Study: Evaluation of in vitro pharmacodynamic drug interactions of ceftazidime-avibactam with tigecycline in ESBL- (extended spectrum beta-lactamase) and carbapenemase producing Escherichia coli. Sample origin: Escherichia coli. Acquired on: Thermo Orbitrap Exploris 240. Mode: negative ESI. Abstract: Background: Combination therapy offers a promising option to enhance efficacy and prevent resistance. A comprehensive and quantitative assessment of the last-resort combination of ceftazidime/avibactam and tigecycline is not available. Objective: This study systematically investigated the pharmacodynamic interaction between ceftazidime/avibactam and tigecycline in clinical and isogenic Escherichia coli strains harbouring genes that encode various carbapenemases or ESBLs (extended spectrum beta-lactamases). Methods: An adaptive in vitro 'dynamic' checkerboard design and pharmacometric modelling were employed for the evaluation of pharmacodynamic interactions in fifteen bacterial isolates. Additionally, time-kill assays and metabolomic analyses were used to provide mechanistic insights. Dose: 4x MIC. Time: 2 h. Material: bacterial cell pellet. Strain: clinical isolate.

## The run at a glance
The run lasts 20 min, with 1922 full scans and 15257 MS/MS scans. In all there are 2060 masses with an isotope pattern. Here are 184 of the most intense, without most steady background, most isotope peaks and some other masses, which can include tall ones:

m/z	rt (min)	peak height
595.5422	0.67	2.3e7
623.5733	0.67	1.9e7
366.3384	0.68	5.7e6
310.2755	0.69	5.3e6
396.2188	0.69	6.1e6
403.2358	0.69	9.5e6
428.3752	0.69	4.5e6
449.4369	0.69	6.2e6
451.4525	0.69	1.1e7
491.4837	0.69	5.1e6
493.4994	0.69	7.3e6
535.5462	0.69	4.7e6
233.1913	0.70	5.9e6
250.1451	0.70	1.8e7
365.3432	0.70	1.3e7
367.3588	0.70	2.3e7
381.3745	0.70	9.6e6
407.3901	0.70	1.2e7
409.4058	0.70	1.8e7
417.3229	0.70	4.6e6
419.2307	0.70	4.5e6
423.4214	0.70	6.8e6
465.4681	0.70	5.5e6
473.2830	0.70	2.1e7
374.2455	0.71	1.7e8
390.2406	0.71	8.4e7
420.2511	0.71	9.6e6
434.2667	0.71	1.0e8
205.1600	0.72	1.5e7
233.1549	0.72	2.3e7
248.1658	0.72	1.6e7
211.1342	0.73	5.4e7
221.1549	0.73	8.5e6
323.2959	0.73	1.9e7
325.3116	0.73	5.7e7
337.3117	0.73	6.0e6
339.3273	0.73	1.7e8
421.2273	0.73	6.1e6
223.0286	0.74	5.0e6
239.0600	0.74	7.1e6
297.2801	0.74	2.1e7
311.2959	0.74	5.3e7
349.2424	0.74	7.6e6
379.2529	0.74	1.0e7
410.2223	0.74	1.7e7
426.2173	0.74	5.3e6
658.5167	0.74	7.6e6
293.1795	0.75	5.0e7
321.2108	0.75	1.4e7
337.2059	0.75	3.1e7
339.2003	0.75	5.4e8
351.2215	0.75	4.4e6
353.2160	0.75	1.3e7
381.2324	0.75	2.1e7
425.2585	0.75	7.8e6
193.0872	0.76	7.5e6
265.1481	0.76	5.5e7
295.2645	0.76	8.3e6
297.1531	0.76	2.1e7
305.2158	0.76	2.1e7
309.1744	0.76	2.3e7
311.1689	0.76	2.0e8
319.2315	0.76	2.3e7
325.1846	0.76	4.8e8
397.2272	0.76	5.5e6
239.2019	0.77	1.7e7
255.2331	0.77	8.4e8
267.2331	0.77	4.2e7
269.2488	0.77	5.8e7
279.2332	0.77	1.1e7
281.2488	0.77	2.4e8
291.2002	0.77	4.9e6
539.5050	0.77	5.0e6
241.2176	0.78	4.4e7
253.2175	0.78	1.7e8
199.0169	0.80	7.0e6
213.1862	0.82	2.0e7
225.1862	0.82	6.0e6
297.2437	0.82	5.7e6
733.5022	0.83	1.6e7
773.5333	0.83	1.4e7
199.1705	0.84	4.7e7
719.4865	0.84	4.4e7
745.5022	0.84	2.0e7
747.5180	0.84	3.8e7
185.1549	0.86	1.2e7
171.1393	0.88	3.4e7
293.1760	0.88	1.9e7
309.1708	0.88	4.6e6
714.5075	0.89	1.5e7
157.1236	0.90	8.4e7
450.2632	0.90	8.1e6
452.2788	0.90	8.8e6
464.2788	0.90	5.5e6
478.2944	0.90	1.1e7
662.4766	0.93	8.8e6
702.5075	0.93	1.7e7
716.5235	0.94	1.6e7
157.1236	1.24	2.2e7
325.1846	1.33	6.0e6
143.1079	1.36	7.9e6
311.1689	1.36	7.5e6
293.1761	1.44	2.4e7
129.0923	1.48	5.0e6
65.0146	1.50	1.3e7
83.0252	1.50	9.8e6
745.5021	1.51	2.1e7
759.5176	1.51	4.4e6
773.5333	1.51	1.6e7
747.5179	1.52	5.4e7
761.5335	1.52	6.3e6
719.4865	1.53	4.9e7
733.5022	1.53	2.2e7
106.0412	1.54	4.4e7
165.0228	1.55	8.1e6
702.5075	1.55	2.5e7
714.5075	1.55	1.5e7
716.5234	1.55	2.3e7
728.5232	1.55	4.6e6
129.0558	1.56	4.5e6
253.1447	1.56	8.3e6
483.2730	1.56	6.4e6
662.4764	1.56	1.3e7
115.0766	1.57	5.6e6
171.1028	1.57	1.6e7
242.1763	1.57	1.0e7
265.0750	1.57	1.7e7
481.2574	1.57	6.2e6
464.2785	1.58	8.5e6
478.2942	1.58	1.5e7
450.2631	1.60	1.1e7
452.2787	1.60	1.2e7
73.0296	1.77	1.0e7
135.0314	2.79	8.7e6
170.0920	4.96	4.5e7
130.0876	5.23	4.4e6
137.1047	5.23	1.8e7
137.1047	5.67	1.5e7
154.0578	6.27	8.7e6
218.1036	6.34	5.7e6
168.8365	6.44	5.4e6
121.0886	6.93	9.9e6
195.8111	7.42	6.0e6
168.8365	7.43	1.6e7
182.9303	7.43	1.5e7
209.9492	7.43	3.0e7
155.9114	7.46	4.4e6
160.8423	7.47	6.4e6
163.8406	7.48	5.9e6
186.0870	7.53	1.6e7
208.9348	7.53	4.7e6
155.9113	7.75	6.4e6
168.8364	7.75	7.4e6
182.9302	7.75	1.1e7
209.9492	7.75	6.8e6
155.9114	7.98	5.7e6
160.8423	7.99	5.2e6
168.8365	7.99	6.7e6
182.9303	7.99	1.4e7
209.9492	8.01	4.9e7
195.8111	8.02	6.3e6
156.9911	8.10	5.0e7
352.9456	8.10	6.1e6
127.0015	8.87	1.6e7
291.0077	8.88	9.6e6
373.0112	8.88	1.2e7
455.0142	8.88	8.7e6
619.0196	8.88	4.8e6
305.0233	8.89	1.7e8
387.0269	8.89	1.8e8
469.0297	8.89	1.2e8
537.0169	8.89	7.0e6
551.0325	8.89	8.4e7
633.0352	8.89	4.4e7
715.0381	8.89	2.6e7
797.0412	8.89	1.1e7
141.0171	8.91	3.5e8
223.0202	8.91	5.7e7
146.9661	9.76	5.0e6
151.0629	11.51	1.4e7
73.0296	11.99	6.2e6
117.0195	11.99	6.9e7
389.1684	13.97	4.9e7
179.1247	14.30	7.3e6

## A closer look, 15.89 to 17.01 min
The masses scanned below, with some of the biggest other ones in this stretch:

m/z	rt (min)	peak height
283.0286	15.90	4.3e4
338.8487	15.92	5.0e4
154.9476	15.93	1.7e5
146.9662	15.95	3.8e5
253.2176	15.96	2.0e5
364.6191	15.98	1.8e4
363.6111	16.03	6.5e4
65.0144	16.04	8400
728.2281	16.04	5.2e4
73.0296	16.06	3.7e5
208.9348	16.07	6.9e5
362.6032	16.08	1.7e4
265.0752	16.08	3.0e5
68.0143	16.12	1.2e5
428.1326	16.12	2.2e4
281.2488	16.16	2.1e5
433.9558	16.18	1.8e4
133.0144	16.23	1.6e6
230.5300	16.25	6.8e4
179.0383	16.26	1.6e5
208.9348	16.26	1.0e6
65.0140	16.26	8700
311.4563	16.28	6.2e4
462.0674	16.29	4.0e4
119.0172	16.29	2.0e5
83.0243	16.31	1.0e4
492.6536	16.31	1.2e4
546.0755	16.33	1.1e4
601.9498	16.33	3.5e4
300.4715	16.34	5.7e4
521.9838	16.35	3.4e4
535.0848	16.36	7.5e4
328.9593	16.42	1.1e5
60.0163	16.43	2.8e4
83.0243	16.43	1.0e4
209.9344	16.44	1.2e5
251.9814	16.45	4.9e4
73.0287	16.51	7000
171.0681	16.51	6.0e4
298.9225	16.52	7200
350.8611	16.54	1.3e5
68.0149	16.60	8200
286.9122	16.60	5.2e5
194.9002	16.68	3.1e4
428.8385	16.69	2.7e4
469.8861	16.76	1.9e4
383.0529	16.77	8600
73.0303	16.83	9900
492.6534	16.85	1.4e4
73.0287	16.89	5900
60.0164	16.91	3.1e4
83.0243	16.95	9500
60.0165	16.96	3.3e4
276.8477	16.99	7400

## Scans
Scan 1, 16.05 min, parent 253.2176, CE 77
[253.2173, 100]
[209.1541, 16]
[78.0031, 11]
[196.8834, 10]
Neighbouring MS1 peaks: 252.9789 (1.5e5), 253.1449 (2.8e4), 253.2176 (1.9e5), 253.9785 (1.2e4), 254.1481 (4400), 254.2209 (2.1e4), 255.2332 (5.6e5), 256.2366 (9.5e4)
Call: A weak lead: FA 16:1, C16H30O2, [M-H]-.

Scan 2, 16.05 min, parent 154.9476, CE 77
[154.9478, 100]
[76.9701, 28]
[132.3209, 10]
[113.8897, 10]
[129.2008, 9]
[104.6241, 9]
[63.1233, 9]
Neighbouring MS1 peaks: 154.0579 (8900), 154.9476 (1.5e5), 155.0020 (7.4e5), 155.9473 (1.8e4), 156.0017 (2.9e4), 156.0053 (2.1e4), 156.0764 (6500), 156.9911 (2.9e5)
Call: Tentative composition C2H3O4S2-. This scan alone may not settle the call. The spectrum may be mixed.

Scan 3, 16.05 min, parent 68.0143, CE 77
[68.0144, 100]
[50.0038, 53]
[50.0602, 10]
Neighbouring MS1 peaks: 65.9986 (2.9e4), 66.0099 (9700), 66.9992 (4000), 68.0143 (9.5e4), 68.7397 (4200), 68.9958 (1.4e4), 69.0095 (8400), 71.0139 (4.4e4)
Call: C3H2NO-; most likely C3H3NO as [M-H]-. No structure assigned. Estimated probability 0.91.
Peak assignments: 68.0144 C3H2NO- precursor | 50.0038 C3N-

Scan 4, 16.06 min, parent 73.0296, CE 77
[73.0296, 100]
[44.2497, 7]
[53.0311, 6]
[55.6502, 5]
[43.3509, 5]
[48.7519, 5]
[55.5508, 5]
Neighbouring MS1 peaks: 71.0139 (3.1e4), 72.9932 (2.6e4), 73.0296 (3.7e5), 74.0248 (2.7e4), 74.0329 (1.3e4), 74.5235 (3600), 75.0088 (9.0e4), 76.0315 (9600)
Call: Tentative composition C3H5O2-. This scan alone may not settle the call.

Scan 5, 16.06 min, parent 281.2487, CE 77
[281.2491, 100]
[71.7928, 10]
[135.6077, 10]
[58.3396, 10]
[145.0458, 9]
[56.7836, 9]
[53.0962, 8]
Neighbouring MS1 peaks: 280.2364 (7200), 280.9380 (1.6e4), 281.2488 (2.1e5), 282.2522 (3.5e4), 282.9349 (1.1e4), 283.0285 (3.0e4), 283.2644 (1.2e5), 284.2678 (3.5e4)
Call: Composition C18H33O2-; not identified further. This scan alone may not settle the call.

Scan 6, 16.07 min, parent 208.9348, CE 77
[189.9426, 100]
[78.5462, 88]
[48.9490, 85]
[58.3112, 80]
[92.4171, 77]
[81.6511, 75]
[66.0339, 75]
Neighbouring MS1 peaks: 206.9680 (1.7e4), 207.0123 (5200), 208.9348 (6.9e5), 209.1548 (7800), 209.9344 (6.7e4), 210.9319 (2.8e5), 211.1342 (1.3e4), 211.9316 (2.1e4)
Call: Tentative composition C5H3Cl2N2OS-. This scan alone may not settle the call. Much of the strong signal is not assigned to this ion.

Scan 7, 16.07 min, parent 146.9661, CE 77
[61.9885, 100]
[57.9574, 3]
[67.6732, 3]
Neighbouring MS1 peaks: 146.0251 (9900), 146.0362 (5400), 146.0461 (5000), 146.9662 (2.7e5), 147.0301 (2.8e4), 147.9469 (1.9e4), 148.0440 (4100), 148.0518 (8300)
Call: Reads as inorganic or metal-containing ion. This scan alone may not settle the call. Estimated probability 0.78.

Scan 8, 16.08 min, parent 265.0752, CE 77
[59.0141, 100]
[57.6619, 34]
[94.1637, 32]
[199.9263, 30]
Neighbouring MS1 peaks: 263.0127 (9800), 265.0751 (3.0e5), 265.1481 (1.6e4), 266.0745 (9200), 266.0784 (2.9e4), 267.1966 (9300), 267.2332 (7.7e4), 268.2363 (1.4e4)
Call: Composition C10H17O6S-; not identified further. This scan alone may not settle the call. Estimated probability 0.91.
Peak assignments: 59.0141 C2H3O2-

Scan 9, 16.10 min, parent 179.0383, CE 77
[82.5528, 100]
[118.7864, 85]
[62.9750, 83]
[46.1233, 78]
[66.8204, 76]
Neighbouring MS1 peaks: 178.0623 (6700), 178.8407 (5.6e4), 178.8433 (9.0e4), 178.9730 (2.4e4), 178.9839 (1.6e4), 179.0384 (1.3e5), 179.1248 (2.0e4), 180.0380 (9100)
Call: Tentative composition C6H11O4S-. This scan alone may not settle the call. Much of the strong signal is not assigned to this ion. The spectrum may be mixed.

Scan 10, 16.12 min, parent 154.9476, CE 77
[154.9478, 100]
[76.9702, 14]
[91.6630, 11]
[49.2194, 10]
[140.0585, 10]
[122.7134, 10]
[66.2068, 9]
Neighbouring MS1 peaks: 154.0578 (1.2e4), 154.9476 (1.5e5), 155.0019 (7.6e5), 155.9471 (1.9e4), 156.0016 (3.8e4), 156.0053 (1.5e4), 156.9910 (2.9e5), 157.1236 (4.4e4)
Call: Tentative composition C2H3O4S2-. This scan alone may not settle the call. The spectrum may be mixed.

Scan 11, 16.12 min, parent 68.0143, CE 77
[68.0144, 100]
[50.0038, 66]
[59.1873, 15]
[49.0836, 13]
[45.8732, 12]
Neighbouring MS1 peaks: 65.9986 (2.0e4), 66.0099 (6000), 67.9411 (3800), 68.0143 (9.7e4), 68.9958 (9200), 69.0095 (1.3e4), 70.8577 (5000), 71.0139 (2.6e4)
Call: C3H2NO-; most likely C3H3NO as [M-H]-. No structure assigned. This scan alone may not settle the call. Estimated probability 0.85.
Peak assignments: 68.0144 C3H2NO- precursor | 50.0038 C3N-

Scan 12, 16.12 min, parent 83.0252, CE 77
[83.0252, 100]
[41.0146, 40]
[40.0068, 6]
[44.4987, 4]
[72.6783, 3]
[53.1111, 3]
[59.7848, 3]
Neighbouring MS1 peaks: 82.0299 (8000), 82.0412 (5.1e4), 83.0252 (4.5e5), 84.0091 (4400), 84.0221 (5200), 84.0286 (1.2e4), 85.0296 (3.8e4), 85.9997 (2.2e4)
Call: C3H3N2O-; most likely C3H4N2O as [M-H]-. No structure assigned. Estimated probability 0.98.
Possible structures for C3H4N2O [M-H]- (probability): 45% N-cyanoacetamide, CC(=O)NC#N | 55% other

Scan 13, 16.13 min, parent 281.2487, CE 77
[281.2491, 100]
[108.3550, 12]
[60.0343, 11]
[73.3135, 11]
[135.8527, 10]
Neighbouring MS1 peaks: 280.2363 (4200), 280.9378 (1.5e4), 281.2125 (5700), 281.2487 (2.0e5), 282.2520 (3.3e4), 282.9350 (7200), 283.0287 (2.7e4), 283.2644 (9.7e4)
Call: Composition C18H33O2-; not identified further. This scan alone may not settle the call.

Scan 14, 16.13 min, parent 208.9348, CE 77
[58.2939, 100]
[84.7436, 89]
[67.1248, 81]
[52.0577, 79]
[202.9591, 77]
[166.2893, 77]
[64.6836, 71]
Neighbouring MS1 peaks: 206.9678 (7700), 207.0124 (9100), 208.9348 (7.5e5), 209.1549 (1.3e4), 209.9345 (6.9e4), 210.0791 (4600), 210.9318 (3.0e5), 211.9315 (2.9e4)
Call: Tentative composition C5H3Cl2N2OS-. This scan alone may not settle the call. Much of the strong signal is not assigned to this ion.

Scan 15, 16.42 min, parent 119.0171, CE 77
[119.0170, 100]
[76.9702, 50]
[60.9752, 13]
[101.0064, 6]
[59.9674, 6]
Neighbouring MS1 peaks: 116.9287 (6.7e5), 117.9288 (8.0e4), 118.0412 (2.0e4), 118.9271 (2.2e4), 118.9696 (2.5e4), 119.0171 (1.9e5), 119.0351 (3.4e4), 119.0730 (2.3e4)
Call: Tentative composition C4H7O2S-. Estimated probability 0.51.
Peak assignments: 119.0170 C4H7O2S- precursor | 101.0064 C4H5OS- | 76.9702 CHO2S- | 60.9752 CHOS-

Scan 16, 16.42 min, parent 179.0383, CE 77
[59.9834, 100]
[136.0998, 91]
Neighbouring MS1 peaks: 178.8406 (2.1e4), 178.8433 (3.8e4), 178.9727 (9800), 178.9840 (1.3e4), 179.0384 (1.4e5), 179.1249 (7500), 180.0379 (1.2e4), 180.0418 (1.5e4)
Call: Tentative composition C6H11O4S-. This scan alone may not settle the call.

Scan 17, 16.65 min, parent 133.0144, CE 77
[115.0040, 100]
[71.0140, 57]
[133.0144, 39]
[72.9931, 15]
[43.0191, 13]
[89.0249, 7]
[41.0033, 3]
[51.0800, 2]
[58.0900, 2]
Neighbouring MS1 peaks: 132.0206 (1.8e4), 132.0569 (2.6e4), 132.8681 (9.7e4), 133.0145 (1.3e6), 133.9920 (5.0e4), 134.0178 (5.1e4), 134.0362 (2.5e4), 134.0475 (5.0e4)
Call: [M-H]- of Malic acid (C4H6O5); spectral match. OC(=O)C(O)CC(=O)O.
Peak assignments: 133.0144 C4H5O5- precursor | 115.0040 C4H3O4- | 89.0249 C3H5O3- | 72.9931 C2HO3- | 71.0140 C3H3O2- | 43.0191 C2H3O- | 41.0033 C2HO-

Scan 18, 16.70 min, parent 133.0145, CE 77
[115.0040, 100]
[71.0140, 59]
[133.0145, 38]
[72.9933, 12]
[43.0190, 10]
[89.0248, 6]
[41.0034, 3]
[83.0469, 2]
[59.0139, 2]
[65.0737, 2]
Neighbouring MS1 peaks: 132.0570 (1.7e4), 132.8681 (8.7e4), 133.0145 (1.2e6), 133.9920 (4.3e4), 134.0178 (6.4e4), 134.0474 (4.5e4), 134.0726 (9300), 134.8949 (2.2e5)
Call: [M-H]- of Malic acid (C4H6O5); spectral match. O=C(O)C(O)CC(=O)O.
Peak assignments: 133.0145 C4H5O5- precursor | 115.0040 C4H3O4- | 89.0248 C3H5O3- | 72.9933 C2HO3- | 71.0140 C3H3O2- | 59.0139 C2H3O2- acetate or sugar cross-ring ion | 43.0190 C2H3O- | 41.0034 C2HO-

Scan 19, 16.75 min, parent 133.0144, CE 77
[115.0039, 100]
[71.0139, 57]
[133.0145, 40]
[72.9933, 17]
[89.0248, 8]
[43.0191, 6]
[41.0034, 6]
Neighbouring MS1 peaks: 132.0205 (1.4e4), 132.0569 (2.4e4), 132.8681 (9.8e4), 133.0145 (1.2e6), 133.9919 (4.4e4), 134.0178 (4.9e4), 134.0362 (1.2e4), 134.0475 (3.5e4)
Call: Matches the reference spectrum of Malic acid. Formula C4H6O5, ion [M-H]-, structure O=C(O)CC(O)C(=O)O. (Organic acids and derivatives / Hydroxy acids and derivatives).
Peak assignments: 133.0145 C4H5O5- precursor | 115.0039 C4H3O4- | 89.0248 C3H5O3- | 72.9933 C2HO3- | 71.0139 C3H3O2- | 43.0191 C2H3O- | 41.0034 C2HO-

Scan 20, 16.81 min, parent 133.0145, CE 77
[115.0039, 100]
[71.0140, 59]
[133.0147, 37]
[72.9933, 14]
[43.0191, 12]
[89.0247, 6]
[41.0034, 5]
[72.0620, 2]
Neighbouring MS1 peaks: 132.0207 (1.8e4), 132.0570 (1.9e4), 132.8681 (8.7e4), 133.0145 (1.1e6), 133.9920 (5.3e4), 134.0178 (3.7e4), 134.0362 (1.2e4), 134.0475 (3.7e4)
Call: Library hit: Malic acid; C4H6O5; [M-H]-; O=C(O)CC(O)C(=O)O. Class: Organic acids and derivatives > Hydroxy acids and derivatives.
Peak assignments: 133.0147 C4H5O5- precursor | 115.0039 C4H3O4- | 89.0247 C3H5O3- | 72.9933 C2HO3- | 71.0140 C3H3O2- | 43.0191 C2H3O- | 41.0034 C2HO-

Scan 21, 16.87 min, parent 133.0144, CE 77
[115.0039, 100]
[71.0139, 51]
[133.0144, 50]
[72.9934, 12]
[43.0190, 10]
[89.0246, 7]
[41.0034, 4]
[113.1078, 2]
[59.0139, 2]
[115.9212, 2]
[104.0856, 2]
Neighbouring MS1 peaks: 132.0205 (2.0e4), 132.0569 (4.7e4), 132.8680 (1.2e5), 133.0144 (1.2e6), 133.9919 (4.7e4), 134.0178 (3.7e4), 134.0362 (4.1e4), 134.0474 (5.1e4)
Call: Neutral formula C4H6O5 ([M-H]-); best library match Malic acid, SMILES O=C(O)C(O)CC(=O)O. Belongs to Hydroxy acids and derivatives.
Peak assignments: 133.0144 C4H5O5- precursor | 115.0039 C4H3O4- | 89.0246 C3H5O3- | 72.9934 C2HO3- | 71.0139 C3H3O2- | 59.0139 C2H3O2- acetate or sugar cross-ring ion | 43.0190 C2H3O- | 41.0034 C2HO-

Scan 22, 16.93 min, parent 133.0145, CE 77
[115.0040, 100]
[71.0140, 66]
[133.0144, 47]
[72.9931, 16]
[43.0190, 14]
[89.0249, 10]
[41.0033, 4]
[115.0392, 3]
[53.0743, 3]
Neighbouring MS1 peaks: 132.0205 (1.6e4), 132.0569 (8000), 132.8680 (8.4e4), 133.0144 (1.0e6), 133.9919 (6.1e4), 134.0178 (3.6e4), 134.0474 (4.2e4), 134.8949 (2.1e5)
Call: Level 2: Malic acid | C4H6O5 | [M-H]- | C(O)(CC(=O)O)C(=O)O Stereochemistry is not determined. (Organic acids and derivatives > Hydroxy acids and derivatives).
Peak assignments: 133.0144 C4H5O5- precursor | 115.0040 C4H3O4- | 89.0249 C3H5O3- | 72.9931 C2HO3- | 71.0140 C3H3O2- | 43.0190 C2H3O- | 41.0033 C2HO-

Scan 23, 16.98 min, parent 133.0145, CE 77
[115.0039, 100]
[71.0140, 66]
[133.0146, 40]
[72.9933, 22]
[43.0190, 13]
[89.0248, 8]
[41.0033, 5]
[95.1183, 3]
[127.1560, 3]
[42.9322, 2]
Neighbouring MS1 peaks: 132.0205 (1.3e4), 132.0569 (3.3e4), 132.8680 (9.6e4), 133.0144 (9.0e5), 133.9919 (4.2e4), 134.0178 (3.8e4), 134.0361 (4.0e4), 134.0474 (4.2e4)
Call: Malic acid, C4H6O5, [M-H]-, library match (level 2). SMILES O=C(O)CC(O)C(=O)O.
Peak assignments: 133.0146 C4H5O5- precursor | 115.0039 C4H3O4- | 89.0248 C3H5O3- | 72.9933 C2HO3- | 71.0140 C3H3O2- | 43.0190 C2H3O- | 41.0033 C2HO-

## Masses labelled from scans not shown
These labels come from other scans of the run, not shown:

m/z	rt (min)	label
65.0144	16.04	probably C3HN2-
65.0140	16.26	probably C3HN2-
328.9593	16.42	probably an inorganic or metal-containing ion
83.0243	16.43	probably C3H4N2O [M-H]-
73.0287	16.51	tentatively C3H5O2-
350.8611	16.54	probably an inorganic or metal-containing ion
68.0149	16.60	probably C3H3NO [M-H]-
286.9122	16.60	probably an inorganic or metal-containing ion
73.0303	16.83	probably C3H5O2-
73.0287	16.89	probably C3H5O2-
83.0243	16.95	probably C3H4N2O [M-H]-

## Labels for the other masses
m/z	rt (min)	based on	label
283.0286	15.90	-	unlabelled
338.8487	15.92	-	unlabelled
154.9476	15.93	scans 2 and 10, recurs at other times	tentatively C2H3O4S2- (the spectrum may be mixed) (perhaps background, or a peak's tail)
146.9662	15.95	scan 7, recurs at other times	probably an inorganic or metal-containing ion (perhaps background, or a peak's tail)
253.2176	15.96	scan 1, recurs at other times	tentatively FA 16:1, C16H30O2 [M-H]- (perhaps background, or a peak's tail)
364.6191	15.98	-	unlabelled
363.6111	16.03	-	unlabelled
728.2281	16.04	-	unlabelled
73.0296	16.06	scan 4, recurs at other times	tentatively C3H5O2- (perhaps background, or a peak's tail)
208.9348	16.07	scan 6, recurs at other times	tentatively C5H3Cl2N2OS- (the spectrum may be mixed) (perhaps background, or a peak's tail)
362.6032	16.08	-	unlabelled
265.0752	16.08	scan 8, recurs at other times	probably C10H17O6S- (perhaps background, or a peak's tail)
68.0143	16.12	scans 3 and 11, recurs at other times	probably C3H3NO [M-H]- (perhaps background, or a peak's tail)
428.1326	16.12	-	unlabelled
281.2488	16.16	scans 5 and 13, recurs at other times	probably C18H33O2- (perhaps background, or a peak's tail)
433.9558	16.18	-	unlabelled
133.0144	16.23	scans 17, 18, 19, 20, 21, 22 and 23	putatively Malic acid, C4H6O5 [M-H]-
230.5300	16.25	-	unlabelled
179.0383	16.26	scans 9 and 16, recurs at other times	tentatively C6H11O4S- (the spectrum may be mixed) (perhaps background, or a peak's tail)
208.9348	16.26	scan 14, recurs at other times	tentatively C5H3Cl2N2OS- (the spectrum may be mixed) (perhaps background, or a peak's tail)
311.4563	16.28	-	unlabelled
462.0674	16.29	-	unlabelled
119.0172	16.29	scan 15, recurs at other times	tentatively C4H7O2S- (perhaps background, or a peak's tail)
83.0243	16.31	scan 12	probably C3H4N2O [M-H]-
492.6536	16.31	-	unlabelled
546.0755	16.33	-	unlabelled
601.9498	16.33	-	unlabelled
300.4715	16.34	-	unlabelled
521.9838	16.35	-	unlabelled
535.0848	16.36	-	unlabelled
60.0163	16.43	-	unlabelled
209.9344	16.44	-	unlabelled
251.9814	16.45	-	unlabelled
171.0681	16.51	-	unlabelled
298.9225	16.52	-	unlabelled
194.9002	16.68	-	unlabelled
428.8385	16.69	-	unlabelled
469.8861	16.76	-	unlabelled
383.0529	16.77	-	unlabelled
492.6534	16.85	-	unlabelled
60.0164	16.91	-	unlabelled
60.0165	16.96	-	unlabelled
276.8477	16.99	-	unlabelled